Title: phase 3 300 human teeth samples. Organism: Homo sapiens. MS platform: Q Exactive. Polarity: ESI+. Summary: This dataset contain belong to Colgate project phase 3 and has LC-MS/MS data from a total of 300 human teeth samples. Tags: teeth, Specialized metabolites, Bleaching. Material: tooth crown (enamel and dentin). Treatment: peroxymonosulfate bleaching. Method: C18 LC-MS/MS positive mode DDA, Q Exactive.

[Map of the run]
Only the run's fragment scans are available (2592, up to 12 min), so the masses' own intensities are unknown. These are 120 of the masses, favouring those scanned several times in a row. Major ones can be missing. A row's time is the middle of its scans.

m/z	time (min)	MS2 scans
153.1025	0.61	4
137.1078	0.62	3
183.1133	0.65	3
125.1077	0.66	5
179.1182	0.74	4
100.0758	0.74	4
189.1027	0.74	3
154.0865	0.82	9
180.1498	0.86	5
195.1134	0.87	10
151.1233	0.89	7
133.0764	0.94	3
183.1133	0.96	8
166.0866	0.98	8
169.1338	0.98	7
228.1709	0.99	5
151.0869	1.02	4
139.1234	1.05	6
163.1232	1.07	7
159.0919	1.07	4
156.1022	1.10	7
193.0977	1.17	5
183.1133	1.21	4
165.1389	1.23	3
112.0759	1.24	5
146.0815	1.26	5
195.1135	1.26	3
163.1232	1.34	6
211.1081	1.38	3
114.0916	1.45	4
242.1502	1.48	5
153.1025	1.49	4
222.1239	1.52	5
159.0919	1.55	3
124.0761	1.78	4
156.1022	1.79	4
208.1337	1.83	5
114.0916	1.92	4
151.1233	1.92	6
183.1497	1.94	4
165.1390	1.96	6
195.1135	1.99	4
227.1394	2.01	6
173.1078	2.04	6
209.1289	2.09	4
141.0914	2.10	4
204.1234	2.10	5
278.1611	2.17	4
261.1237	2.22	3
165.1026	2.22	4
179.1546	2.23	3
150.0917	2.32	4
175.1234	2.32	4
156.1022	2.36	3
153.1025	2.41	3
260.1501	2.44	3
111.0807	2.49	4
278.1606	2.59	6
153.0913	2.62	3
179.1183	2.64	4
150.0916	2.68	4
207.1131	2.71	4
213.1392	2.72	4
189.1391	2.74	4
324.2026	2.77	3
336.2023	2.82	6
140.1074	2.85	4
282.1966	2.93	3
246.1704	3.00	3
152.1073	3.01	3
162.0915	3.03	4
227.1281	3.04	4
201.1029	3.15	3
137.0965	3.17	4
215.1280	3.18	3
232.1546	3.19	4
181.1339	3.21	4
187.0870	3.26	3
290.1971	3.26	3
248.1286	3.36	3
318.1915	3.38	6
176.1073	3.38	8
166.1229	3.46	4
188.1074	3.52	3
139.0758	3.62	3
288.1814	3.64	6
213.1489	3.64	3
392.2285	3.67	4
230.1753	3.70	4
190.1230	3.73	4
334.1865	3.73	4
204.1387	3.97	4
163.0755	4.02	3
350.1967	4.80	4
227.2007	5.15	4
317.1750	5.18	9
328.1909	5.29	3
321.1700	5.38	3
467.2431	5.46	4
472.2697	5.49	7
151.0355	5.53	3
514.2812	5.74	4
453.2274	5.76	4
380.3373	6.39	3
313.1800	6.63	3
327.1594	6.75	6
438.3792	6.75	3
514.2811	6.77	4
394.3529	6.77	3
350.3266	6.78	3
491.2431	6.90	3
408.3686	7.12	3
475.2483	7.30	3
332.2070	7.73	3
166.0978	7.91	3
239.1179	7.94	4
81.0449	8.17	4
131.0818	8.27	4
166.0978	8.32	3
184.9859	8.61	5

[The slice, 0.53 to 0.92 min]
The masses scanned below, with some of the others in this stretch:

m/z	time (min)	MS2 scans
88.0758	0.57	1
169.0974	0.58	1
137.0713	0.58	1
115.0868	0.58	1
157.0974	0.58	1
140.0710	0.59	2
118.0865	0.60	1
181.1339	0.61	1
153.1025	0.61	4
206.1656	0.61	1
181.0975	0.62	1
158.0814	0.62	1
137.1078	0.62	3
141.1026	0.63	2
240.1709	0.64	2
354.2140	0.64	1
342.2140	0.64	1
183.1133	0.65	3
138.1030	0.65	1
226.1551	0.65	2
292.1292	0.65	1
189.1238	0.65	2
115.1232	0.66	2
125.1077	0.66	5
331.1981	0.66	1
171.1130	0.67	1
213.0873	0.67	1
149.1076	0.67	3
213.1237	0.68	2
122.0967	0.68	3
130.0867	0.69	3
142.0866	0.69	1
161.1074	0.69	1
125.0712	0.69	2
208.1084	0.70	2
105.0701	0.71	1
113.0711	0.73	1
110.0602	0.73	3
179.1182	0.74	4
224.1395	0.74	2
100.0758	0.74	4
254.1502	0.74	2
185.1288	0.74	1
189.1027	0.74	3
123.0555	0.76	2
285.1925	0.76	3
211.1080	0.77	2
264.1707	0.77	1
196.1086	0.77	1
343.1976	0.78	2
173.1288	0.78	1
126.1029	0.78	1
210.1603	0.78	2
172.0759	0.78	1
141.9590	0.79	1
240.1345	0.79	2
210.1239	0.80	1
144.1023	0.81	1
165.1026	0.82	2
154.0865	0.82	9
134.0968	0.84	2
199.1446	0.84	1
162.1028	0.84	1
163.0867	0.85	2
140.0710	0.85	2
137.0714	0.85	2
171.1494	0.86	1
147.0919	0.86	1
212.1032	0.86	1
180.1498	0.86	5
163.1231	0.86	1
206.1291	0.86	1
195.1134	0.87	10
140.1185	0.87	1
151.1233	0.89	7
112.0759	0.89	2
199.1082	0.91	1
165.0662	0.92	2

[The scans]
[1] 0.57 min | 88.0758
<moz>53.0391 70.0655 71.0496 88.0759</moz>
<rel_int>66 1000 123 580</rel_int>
Likely formula C4H9NO ([M+H]+, ion C4H10NO+). A better scan would help confirm this.
Candidates for C4H9NO [M+H]+, with the chance of each: 0.16 3-aminobut-3-en-2-ol, C=C(N)C(C)O; 0.14 2-methylazetidin-2-ol, CC1(O)CCN1; 0.08 2-(1-Aziridinyl)ethanol, OCCN1CC1; 0.62 none of these
Peak assignments: 53.0391: C4H5+ (loss of H2O + NH3); 70.0655: C4H8N+ (loss of H2O); 71.0496: C4H7O+ (loss of NH3); 88.0759: C4H10NO+ (precursor)

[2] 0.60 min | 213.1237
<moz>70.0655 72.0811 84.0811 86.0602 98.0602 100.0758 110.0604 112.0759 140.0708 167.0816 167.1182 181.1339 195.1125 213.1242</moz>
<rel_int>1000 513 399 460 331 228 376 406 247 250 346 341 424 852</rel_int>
Likely formula C10H16N2O3 ([M+H]+, ion C10H17N2O3+). Likely class: Carboxylic acids and derivatives.
Peak assignments: 70.0655: C4H8N+ (loss of C6H9NO3); 72.0811: C4H10N+ (loss of C6H7NO3); 84.0811: C5H10N+ (loss of C5H7NO3); 86.0602: C4H8NO+ (loss of C6H9NO2); 98.0602: C5H8NO+ (loss of C5H9NO2); 100.0758: C5H10NO+ (loss of C5H7NO2); 110.0604: C6H8NO+ (loss of C4H9NO2); 112.0759: C6H10NO+ (loss of C4H7NO2); 140.0708: C7H10NO2+ (loss of C3H7NO); 167.0816: C8H11N2O2+ (loss of C2H6O); 167.1182: C9H15N2O+ (loss of CH2O2); 195.1125: C10H15N2O2+ (loss of H2O); 213.1242: C10H17N2O3+ (precursor)

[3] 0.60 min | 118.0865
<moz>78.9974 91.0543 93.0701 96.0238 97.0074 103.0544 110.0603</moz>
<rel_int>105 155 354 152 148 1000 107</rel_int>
Best ion formula, uncertain: C5H12NO2+. A better scan would help confirm this. Some main peaks are unassigned, so the spectrum may be mixed.

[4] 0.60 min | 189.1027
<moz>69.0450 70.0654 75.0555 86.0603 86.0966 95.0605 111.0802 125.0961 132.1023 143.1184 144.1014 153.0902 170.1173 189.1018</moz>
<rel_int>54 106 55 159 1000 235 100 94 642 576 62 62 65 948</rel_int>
Best ion formula, uncertain: C11H13N2O+. A better scan would help confirm this.

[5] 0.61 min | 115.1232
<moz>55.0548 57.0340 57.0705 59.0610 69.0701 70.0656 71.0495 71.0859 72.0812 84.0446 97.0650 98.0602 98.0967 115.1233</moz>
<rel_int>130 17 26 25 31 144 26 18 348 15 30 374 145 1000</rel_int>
Ion formula C6H15N2+; adduct and structure open.
Peak assignments: 55.0548: C4H7+ (loss of C2H8N2); 57.0705: C4H9+ (loss of C2H6N2); 59.0610: C2H7N2+ (loss of C4H8); 69.0701: C5H9+ (loss of CH6N2); 70.0656: C4H8N+ (loss of C2H7N); 71.0859: C5H11+ (loss of CH4N2); 72.0812: C4H10N+ (loss of C2H5N); 98.0967: C6H12N+ (loss of NH3); 115.1233: C6H15N2+ (precursor)

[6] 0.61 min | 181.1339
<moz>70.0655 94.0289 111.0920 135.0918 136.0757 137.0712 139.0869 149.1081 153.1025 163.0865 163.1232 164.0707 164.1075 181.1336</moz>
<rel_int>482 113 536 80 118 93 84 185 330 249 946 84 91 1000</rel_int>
Ion formula C10H17N2O+; adduct and structure open.
Peak assignments: 70.0655: C4H8N+ (loss of C6H9NO); 94.0289: C5H4NO+ (loss of C5H13N); 111.0920: C6H11N2+ (loss of C4H6O); 135.0918: C8H11N2+ (loss of C2H6O); 136.0757: C8H10NO+ (loss of C2H7N); 137.0712: C7H9N2O+ (loss of C3H8); 139.0869: C7H11N2O+ (loss of C3H6); 149.1081: C9H13N2+ (loss of CH4O); 153.1025: C8H13N2O+ (loss of C2H4); 163.1232: C10H15N2+ (loss of H2O); 164.1075: C10H14NO+ (loss of NH3); 181.1336: C10H17N2O+ (precursor)

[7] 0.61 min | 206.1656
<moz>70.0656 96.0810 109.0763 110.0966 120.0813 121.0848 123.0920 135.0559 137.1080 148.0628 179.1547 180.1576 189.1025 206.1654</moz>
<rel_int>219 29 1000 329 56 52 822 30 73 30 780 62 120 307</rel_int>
Ion formula C12H20N3+; adduct and structure open.
Peak assignments: 70.0656: C4H8N+ (loss of C8H12N2); 109.0763: C6H9N2+ (loss of C6H11N); 110.0966: C7H12N+ (loss of C5H8N2); 120.0813: C8H10N+ (loss of C4H10N2); 123.0920: C7H11N2+ (loss of C5H9N); 137.1080: C8H13N2+ (loss of C4H7N); 179.1547: C11H19N2+ (loss of HCN); 206.1654: C12H20N3+ (precursor)

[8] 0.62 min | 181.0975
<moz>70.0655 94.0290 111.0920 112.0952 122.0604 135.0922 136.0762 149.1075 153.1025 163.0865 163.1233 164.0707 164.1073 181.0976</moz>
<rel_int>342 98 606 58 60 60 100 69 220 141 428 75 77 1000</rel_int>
Ion formula C9H13N2O2+; adduct and structure open.
Peak assignments: 70.0655: C4H8N+ (loss of C5H5NO2); 94.0290: C5H4NO+ (loss of C4H9NO); 111.0920: C6H11N2+ (loss of C3H2O2); 122.0604: C7H8NO+ (loss of C2H5NO); 135.0922: C8H11N2+ (loss of CH2O2); 136.0762: C8H10NO+ (loss of CH3NO); 153.1025: C8H13N2O+ (loss of CO); 163.0865: C9H11N2O+ (loss of H2O); 164.0707: C9H10NO2+ (loss of NH3); 181.0976: C9H13N2O2+ (precursor)

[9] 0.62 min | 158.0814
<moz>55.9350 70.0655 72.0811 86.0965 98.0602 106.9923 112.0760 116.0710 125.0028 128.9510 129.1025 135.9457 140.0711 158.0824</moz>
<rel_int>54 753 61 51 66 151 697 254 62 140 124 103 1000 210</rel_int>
Likely formula C7H11NO3 ([M+H]+, ion C7H12NO3+).
Candidates for C7H11NO3 [M+H]+, with the chance of each: 0.45 N-acetylproline, CC(=O)N1CCCC1C(=O)O; 0.55 none of these
Peak assignments: 70.0655: C4H8N+ (loss of C3H4O3); 72.0811: C4H10N+ (loss of C3H2O3); 86.0965: C5H12N+ (loss of C2O3); 98.0602: C5H8NO+ (loss of C2H4O2); 112.0760: C6H10NO+ (loss of CH2O2); 116.0710: C5H10NO2+ (loss of C2H2O); 140.0711: C7H10NO2+ (loss of H2O); 158.0824: C7H12NO3+ (precursor)

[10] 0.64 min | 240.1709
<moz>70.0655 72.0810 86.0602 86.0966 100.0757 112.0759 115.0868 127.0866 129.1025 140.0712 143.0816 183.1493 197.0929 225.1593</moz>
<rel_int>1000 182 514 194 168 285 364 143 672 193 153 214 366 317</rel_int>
Best ion formula, uncertain: C12H22N3O2+.
Peak assignments: 70.0655: C4H8N+ (loss of C8H14N2O2); 72.0810: C4H10N+ (loss of C8H12N2O2); 86.0602: C4H8NO+ (loss of C8H14N2O); 86.0966: C5H12N+ (loss of C7H10N2O2); 100.0757: C5H10NO+ (loss of C7H12N2O); 112.0759: C6H10NO+ (loss of C6H12N2O); 115.0868: C5H11N2O+ (loss of C7H11NO); 127.0866: C6H11N2O+ (loss of C6H11NO); 129.1025: C6H13N2O+ (loss of C6H9NO); 140.0712: C7H10NO2+ (loss of C5H12N2); 143.0816: C6H11N2O2+ (loss of C6H11N); 183.1493: C10H19N2O+ (loss of C2H3NO)

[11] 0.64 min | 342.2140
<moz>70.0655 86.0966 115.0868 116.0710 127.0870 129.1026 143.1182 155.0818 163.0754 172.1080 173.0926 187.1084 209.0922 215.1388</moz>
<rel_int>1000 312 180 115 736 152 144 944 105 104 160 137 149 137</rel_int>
Likely formula C15H27N5O4 ([M+H]+, ion C15H28N5O4+).
Peak assignments: 70.0655: C4H8N+; 86.0966: C5H12N+; 115.0868: C5H11N2O+; 116.0710: C5H10NO2+; 127.0870: C6H11N2O+; 129.1026: C6H13N2O+; 143.1182: C7H15N2O+ (loss of C8H13N3O3); 155.0818: C7H11N2O2+ (loss of C8H17N3O2); 163.0754: C10H11O2+ (loss of C5H17N5O2); 172.1080: C7H14N3O2+ (loss of C8H14N2O2); 173.0926: C7H13N2O3+ (loss of C8H15N3O); 187.1084: C8H15N2O3+ (loss of C7H13N3O); 209.0922: C10H13N2O3+ (loss of C5H15N3O); 215.1388: C10H19N2O3+ (loss of C5H9N3O)

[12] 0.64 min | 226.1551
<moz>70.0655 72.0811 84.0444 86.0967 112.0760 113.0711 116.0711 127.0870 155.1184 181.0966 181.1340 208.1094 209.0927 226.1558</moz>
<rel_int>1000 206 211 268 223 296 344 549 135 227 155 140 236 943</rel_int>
Best ion formula, uncertain: C11H20N3O2+. A better scan would help confirm this.
Peak assignments: 70.0655: C4H8N+ (loss of C7H12N2O2); 72.0811: C4H10N+ (loss of C7H10N2O2); 84.0444: C4H6NO+ (loss of C7H14N2O); 86.0967: C5H12N+ (loss of C6H8N2O2); 112.0760: C6H10NO+ (loss of C5H10N2O); 113.0711: C5H9N2O+ (loss of C6H11NO); 116.0711: C5H10NO2+ (loss of C6H10N2); 127.0870: C6H11N2O+ (loss of C5H9NO); 155.1184: C8H15N2O+ (loss of C3H5NO); 181.0966: C9H13N2O2+ (loss of C2H7N); 181.1340: C10H17N2O+ (loss of CH3NO); 226.1558: C11H20N3O2+ (precursor)

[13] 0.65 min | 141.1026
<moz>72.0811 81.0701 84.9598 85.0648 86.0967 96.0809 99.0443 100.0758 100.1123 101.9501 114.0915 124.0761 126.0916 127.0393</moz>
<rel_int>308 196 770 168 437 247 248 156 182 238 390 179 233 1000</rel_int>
Best ion formula, uncertain: C7H13N2O+. Possibly formed in the source.

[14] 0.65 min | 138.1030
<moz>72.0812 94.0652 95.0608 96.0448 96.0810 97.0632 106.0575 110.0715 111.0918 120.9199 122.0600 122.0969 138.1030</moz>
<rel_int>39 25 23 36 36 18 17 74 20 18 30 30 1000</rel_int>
Likely formula C7H11N3 ([M+H]+, ion C7H12N3+).
Peak assignments: 72.0812: C4H10N+ (loss of C3H2N2); 94.0652: C6H8N+ (loss of CH4N2); 95.0608: C5H7N2+ (loss of C2H5N); 96.0810: C6H10N+ (loss of CH2N2); 110.0715: C5H8N3+ (loss of C2H4); 111.0918: C6H11N2+ (loss of HCN); 138.1030: C7H12N3+ (precursor)

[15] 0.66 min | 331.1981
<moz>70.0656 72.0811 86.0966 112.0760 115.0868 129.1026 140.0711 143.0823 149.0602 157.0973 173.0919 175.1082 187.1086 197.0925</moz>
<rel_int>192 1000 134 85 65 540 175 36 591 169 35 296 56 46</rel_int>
Best ion formula, uncertain: C14H27N4O5+.
Peak assignments: 70.0656: C4H8N+; 72.0811: C4H10N+; 86.0966: C5H12N+; 112.0760: C6H10NO+; 115.0868: C5H11N2O+; 129.1026: C6H13N2O+; 140.0711: C7H10NO2+ (loss of C7H17N3O3); 149.0602: C9H9O2+; 157.0973: C7H13N2O2+ (loss of C7H14N2O3); 175.1082: C7H15N2O3+ (loss of C7H12N2O2); 187.1086: C8H15N2O3+ (loss of C6H12N2O2); 197.0925: C9H13N2O3+ (loss of C5H14N2O2)

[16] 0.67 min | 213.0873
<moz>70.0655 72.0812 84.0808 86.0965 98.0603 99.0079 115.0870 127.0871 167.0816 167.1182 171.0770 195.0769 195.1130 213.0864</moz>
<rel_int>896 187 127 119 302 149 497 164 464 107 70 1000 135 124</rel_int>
[M+H]+ of C9H12N2O4; a weak lead is 4-oxo-4-[(2-oxopiperidin-3-yl)amino]but-2-enoic acid, O=C(O)C=CC(=O)NC1CCCNC1=O or something close to it. Likely class: Carboxylic acids and derivatives.
Candidates for C9H12N2O4 [M+H]+, with the chance of each: 0.20 4-oxo-4-[(2-oxopiperidin-3-yl)amino]but-2-enoic acid, O=C(O)C=CC(=O)NC1CCCNC1=O; 0.80 none of these
Peak assignments: 70.0655: C4H8N+ (loss of C5H5NO4); 72.0812: C4H10N+ (loss of C5H3NO4); 84.0808: C5H10N+ (loss of C4H3NO4); 98.0603: C5H8NO+ (loss of C4H5NO3); 99.0079: C4H3O3+ (loss of C5H10N2O); 115.0870: C5H11N2O+ (loss of C4H2O3); 127.0871: C6H11N2O+ (loss of C3H2O3); 167.0816: C8H11N2O2+ (loss of CH2O2); 171.0770: C7H11N2O3+ (loss of C2H2O); 195.0769: C9H11N2O3+ (loss of H2O); 213.0864: C9H13N2O4+ (precursor)

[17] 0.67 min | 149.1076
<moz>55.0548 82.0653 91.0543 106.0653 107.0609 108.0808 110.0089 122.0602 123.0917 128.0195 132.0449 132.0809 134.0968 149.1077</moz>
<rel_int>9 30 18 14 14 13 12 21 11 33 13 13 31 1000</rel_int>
Ion formula C9H13N2+; adduct and structure open.
Peak assignments: 55.0548: C4H7+ (loss of C5H6N2); 82.0653: C5H8N+ (loss of C4H5N); 91.0543: C7H7+ (loss of C2H6N2); 106.0653: C7H8N+ (loss of C2H5N); 107.0609: C6H7N2+ (loss of C3H6); 108.0808: C7H10N+ (loss of C2H3N); 123.0917: C7H11N2+ (loss of C2H2); 132.0809: C9H10N+ (loss of NH3); 149.1077: C9H13N2+ (precursor)

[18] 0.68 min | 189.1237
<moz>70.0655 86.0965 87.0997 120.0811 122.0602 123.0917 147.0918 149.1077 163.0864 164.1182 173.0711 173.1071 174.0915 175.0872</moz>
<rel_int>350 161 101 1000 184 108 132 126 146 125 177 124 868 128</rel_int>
Ion formula C8H17N2O3+; adduct and structure open. Some main peaks are unassigned, so the spectrum may be mixed.

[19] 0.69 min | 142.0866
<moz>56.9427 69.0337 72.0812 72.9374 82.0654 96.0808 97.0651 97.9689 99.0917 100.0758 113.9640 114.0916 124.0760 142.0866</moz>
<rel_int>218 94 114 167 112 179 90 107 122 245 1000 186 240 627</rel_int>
Likely formula C7H11NO2 ([M+H]+, ion C7H12NO2+).

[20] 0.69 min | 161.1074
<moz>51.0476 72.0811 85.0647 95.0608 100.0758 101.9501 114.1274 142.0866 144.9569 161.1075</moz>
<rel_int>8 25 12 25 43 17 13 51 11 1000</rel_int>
Ion formula C10H13N2+; adduct and structure open. A better scan would help confirm this.

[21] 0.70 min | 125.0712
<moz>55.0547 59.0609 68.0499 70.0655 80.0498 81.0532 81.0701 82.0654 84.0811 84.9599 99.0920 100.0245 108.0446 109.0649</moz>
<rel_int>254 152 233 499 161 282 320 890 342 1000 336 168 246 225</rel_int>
Best ion formula, uncertain: C6H9N2O+.

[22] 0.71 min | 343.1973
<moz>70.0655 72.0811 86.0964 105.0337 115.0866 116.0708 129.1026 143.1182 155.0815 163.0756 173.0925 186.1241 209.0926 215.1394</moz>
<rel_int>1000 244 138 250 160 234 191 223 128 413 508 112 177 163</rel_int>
Likely formula C15H26N4O5 ([M+H]+, ion C15H27N4O5+).
Peak assignments: 70.0655: C4H8N+; 72.0811: C4H10N+; 86.0964: C5H12N+; 105.0337: C7H5O+; 115.0866: C5H11N2O+; 116.0708: C5H10NO2+; 129.1026: C6H13N2O+; 143.1182: C7H15N2O+; 155.0815: C7H11N2O2+ (loss of C8H16N2O3); 163.0756: C10H11O2+ (loss of C5H16N4O3); 173.0925: C7H13N2O3+ (loss of C8H14N2O2); 186.1241: C8H16N3O2+ (loss of C7H11NO3); 209.0926: C10H13N2O3+ (loss of C5H14N2O2); 215.1394: C10H19N2O3+ (loss of C5H8N2O2)

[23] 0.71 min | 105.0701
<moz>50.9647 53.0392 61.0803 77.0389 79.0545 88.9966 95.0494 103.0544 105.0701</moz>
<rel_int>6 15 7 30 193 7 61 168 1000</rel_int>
Ion formula C8H9+; adduct and structure open.

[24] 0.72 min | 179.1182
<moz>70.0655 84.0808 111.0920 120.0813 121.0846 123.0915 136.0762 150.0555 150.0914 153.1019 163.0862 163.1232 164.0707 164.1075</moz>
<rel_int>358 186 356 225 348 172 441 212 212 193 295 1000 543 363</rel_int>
Best ion formula, uncertain: C10H15N2O+. Possibly formed in the source.
Peak assignments: 70.0655: C4H8N+ (loss of C6H7NO); 84.0808: C5H10N+ (loss of C5H5NO); 111.0920: C6H11N2+ (loss of C4H4O); 120.0813: C8H10N+ (loss of C2H5NO); 123.0915: C7H11N2+ (loss of C3H4O); 136.0762: C8H10NO+ (loss of C2H5N); 150.0914: C9H12NO+ (loss of CH3N); 153.1019: C8H13N2O+ (loss of C2H2); 163.0862: C9H11N2O+ (loss of CH4)

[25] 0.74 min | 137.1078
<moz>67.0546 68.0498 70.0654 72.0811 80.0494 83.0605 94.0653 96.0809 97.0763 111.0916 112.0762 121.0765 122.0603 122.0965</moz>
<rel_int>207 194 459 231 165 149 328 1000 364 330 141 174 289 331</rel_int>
Best ion formula, uncertain: C8H13N2+.
Peak assignments: 67.0546: C5H7+ (loss of C3H6N2); 68.0498: C4H6N+ (loss of C4H7N); 70.0654: C4H8N+ (loss of C4H5N); 72.0811: C4H10N+ (loss of C4H3N); 80.0494: C5H6N+ (loss of C3H7N); 83.0605: C4H7N2+ (loss of C4H6); 94.0653: C6H8N+ (loss of C2H5N); 96.0809: C6H10N+ (loss of C2H3N); 97.0763: C5H9N2+ (loss of C3H4); 111.0916: C6H11N2+ (loss of C2H2); 121.0765: C7H9N2+ (loss of CH4)

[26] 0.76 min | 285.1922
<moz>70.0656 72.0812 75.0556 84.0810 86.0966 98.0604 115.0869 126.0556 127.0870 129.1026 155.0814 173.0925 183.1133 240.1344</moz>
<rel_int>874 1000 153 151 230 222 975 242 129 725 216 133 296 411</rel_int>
Likely formula C13H24N4O3 ([M+H]+, ion C13H25N4O3+). A better scan would help confirm this.
Peak assignments: 70.0656: C4H8N+; 72.0812: C4H10N+; 75.0556: C2H7N2O+; 84.0810: C5H10N+; 86.0966: C5H12N+ (loss of C8H13N3O3); 98.0604: C5H8NO+ (loss of C8H17N3O2); 115.0869: C5H11N2O+ (loss of C8H14N2O2); 126.0556: C6H8NO2+ (loss of C7H17N3O); 127.0870: C6H11N2O+ (loss of C7H14N2O2); 129.1026: C6H13N2O+ (loss of C7H12N2O2); 155.0814: C7H11N2O2+ (loss of C6H14N2O); 173.0925: C7H13N2O3+ (loss of C6H12N2); 183.1133: C9H15N2O2+ (loss of C4H10N2O); 240.1344: C11H18N3O3+ (loss of C2H7N)

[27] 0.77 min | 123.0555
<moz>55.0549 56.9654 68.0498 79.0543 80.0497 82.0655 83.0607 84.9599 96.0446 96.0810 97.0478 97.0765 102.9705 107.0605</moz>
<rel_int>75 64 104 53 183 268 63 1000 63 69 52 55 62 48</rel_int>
Best ion formula, uncertain: C6H7N2O+. Some main peaks are unassigned, so the spectrum may be mixed.

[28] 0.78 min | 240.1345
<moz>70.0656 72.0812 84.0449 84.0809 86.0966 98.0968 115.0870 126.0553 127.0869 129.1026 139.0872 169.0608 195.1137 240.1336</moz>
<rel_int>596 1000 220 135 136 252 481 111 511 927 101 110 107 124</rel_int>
Ion formula C11H18N3O3+; adduct and structure open.
Peak assignments: 70.0656: C4H8N+ (loss of C7H10N2O3); 72.0812: C4H10N+ (loss of C7H8N2O3); 84.0449: C4H6NO+ (loss of C7H12N2O2); 84.0809: C5H10N+ (loss of C6H8N2O3); 86.0966: C5H12N+ (loss of C6H6N2O3); 98.0968: C6H12N+ (loss of C5H6N2O3); 115.0870: C5H11N2O+ (loss of C6H7NO2); 126.0553: C6H8NO2+ (loss of C5H10N2O); 127.0869: C6H11N2O+ (loss of C5H7NO2); 129.1026: C6H13N2O+ (loss of C5H5NO2); 139.0872: C7H11N2O+ (loss of C4H7NO2); 169.0608: C7H9N2O3+ (loss of C4H9N); 195.1137: C10H15N2O2+ (loss of CH3NO); 240.1336: C11H18N3O3+ (precursor)

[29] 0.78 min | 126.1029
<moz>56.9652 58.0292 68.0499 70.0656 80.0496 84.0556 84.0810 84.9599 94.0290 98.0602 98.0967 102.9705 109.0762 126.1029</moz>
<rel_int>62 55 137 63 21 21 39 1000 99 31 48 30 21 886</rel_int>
Best ion formula, uncertain: C6H12N3+.

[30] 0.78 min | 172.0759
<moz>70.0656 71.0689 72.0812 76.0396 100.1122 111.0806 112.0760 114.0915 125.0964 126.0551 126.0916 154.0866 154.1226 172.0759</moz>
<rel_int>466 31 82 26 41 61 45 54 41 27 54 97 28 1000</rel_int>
Best ion formula, uncertain: C11H10NO+. Another ion of the same compound would help confirm this.

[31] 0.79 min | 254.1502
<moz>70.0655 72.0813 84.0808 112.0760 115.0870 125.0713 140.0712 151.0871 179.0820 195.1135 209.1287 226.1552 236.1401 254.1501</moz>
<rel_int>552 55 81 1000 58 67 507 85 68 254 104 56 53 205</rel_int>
Likely formula C12H19N3O3 ([M+H]+, ion C12H20N3O3+). Likely class: Carboxylic acids and derivatives.
Candidates for C12H19N3O3 [M+H]+, with the chance of each: 0.49 CC(=O)N1CCCC1C(=O)N1CCCC1C(N)=O; 0.03 CC=C(NC(=O)C1CCCN1C(C)=O)C(=O)NC; 0.48 none of these
Peak assignments: 70.0655: C4H8N+ (loss of C8H12N2O3); 72.0813: C4H10N+ (loss of C8H10N2O3); 84.0808: C5H10N+ (loss of C7H10N2O3); 112.0760: C6H10NO+ (loss of C6H10N2O2); 115.0870: C5H11N2O+ (loss of C7H9NO2); 125.0713: C6H9N2O+ (loss of C6H11NO2); 140.0712: C7H10NO2+ (loss of C5H10N2O); 151.0871: C8H11N2O+ (loss of C4H9NO2); 179.0820: C9H11N2O2+ (loss of C3H9NO); 195.1135: C10H15N2O2+ (loss of C2H5NO); 209.1287: C11H17N2O2+ (loss of CH3NO); 226.1552: C11H20N3O2+ (loss of CO); 236.1401: C12H18N3O2+ (loss of H2O); 254.1501: C12H20N3O3+ (precursor)

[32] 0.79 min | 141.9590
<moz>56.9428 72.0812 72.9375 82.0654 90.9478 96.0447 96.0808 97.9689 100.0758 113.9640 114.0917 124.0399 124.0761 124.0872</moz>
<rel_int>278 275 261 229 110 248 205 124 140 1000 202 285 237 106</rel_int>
Probably not a sample metabolite as such: iron adduct ion, FeC3H4NO2+.

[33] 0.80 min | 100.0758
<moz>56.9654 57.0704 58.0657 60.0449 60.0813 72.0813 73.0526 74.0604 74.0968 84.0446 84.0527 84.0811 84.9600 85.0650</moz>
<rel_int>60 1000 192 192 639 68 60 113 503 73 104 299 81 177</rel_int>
Ion formula C5H10NO+; adduct and structure open.
Candidates, with the chance of each: 0.15 Butyl isocyanate, CCCCN=C=O as [M+H]+; 0.04 Cyclopentenone, O=C1C=CCC1 as [M+NH4]+; 0.81 none of these
Peak assignments: 57.0704: C4H9+ (loss of HNCO); 58.0657: C3H8N+ (loss of C2H2O); 60.0449: C2H6NO+ (loss of C3H4); 72.0813: C4H10N+ (loss of CO); 74.0604: C3H8NO+ (loss of C2H2); 84.0446: C4H6NO+ (loss of CH4)

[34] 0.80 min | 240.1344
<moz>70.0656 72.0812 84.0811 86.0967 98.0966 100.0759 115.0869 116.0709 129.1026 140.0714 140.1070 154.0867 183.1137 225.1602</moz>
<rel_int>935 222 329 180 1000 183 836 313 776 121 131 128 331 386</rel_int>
Likely formula C11H17N3O3 ([M+H]+, ion C11H18N3O3+). A better scan would help confirm this.
Candidates for C11H17N3O3 [M+H]+, with the chance of each: 0.19 O=C1CCC(C(=O)NCC(=O)N2CCCC2)N1; 0.81 none of these
Peak assignments: 70.0656: C4H8N+ (loss of C7H10N2O3); 72.0812: C4H10N+ (loss of C7H8N2O3); 84.0811: C5H10N+ (loss of C6H8N2O3); 86.0967: C5H12N+ (loss of C6H6N2O3); 98.0966: C6H12N+ (loss of C5H6N2O3); 100.0759: C5H10NO+ (loss of C6H8N2O2); 115.0869: C5H11N2O+ (loss of C6H7NO2); 116.0709: C5H10NO2+ (loss of C6H8N2O); 129.1026: C6H13N2O+ (loss of C5H5NO2); 140.0714: C7H10NO2+ (loss of C4H8N2O); 140.1070: C8H14NO+ (loss of C3H4N2O2); 154.0867: C8H12NO2+ (loss of C3H6N2O); 183.1137: C9H15N2O2+ (loss of C2H3NO)

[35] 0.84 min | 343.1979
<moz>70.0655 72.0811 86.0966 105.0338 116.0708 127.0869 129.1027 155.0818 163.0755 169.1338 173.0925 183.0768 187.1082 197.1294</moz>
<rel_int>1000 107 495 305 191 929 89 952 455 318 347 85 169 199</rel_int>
Likely formula C15H26N4O5 ([M+H]+, ion C15H27N4O5+). Likely class: Polypeptides.
Peak assignments: 70.0655: C4H8N+; 72.0811: C4H10N+; 86.0966: C5H12N+; 105.0338: C7H5O+; 116.0708: C5H10NO2+; 127.0869: C6H11N2O+; 129.1027: C6H13N2O+; 155.0818: C7H11N2O2+ (loss of C8H16N2O3); 163.0755: C10H11O2+ (loss of C5H16N4O3); 169.1338: C9H17N2O+ (loss of C6H10N2O4); 173.0925: C7H13N2O3+ (loss of C8H14N2O2); 183.0768: C8H11N2O3+ (loss of C7H16N2O2); 187.1082: C8H15N2O3+ (loss of C7H12N2O2); 197.1294: C10H17N2O2+ (loss of C5H10N2O3)

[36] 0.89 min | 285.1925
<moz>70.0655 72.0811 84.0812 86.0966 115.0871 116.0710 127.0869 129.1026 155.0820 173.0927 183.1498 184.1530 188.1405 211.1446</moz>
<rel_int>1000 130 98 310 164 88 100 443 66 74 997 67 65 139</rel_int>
C13H24N4O3, [M+H]+: Melanostatin or an isomer (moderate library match). C(N)(=O)CNC(=O)C(CC(C)C)NC(=O)C1CCCN1. Compound class: Carboxylic acids and derivatives.
Peak assignments: 70.0655: C4H8N+; 86.0966: C5H12N+ (loss of C8H13N3O3); 183.1498: C10H19N2O+ (loss of C3H6N2O2); 188.1405: C8H18N3O2+ (loss of C5H7NO); 211.1446: C11H19N2O2+ (loss of C2H6N2O)

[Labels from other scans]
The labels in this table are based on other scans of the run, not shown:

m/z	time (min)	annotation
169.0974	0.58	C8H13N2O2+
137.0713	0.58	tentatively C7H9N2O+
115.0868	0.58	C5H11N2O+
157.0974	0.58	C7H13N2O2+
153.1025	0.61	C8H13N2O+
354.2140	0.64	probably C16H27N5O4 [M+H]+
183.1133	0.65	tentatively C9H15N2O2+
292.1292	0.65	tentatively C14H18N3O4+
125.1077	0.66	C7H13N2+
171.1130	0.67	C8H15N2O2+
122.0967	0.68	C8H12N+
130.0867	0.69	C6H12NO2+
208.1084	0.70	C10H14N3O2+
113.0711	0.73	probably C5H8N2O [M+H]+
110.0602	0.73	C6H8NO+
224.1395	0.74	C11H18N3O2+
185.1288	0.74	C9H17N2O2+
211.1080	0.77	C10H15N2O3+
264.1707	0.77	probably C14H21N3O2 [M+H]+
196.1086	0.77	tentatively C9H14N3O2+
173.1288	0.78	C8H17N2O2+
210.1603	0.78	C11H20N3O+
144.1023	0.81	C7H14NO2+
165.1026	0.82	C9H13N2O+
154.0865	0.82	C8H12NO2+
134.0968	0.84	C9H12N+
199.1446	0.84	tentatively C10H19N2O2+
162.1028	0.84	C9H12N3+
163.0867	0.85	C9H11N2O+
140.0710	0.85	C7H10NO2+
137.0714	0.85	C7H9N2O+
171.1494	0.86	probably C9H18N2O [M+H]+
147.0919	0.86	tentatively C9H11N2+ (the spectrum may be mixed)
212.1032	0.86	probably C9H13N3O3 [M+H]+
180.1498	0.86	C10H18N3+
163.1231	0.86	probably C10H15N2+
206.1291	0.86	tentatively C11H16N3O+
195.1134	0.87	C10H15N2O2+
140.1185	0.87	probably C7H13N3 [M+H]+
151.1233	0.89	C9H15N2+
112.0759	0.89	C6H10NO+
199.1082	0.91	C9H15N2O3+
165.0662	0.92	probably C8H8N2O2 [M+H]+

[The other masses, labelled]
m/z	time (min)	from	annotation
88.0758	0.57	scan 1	probably C4H9NO [M+H]+
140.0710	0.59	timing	probably [M+H-H2O]+ of the molecule that gives 158.0814 (C7H11NO3)
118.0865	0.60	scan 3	tentatively C5H12NO2+ (the spectrum may be mixed)
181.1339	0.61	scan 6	C10H17N2O+
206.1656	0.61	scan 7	C12H20N3+
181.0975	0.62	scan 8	C9H13N2O2+
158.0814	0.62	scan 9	probably C7H11NO3 [M+H]+
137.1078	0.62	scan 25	tentatively C8H13N2+
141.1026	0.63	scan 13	tentatively C7H13N2O+
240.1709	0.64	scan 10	tentatively C12H22N3O2+
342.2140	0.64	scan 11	probably C15H27N5O4 [M+H]+
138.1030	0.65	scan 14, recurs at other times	probably C7H11N3 [M+H]+ (perhaps background, or a peak's tail)
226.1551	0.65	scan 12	tentatively C11H20N3O2+
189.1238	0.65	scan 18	probably C8H17N2O3+ (the spectrum may be mixed)
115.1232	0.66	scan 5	C6H15N2+
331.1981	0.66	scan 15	tentatively C14H27N4O5+
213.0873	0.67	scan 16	tentatively 4-oxo-4-[(2-oxopiperidin-3-yl)amino]but-2-enoic acid or an isomer, C9H12N2O4 [M+H]+
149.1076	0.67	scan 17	C9H13N2+
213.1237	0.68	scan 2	probably C10H16N2O3 [M+H]+
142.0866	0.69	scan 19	probably C7H11NO2 [M+H]+
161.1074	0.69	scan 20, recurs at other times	probably C10H13N2+ (perhaps background, or a peak's tail)
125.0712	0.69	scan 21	tentatively C6H9N2O+
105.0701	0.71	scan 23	probably C8H9+
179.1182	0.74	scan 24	tentatively C10H15N2O+
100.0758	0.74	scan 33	C5H10NO+
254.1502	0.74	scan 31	probably C12H19N3O3 [M+H]+
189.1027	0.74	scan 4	tentatively C11H13N2O+
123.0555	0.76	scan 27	tentatively C6H7N2O+ (the spectrum may be mixed)
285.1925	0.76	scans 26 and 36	tentatively Melanostatin or an isomer, C13H24N4O3 [M+H]+
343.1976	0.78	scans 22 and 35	probably C15H26N4O5 [M+H]+
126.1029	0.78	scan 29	tentatively C6H12N3+
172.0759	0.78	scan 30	tentatively C11H10NO+
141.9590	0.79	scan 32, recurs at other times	probably an iron adduct ion (perhaps background, or a peak's tail)
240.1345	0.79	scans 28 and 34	probably C11H17N3O3 [M+H]+
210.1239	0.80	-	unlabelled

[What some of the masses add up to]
- At 0.62 min, 2 masses probably come from one molecule, C7H11NO3: 158.0814 [M+H]+ and 140.0710 [M+H-H2O]+.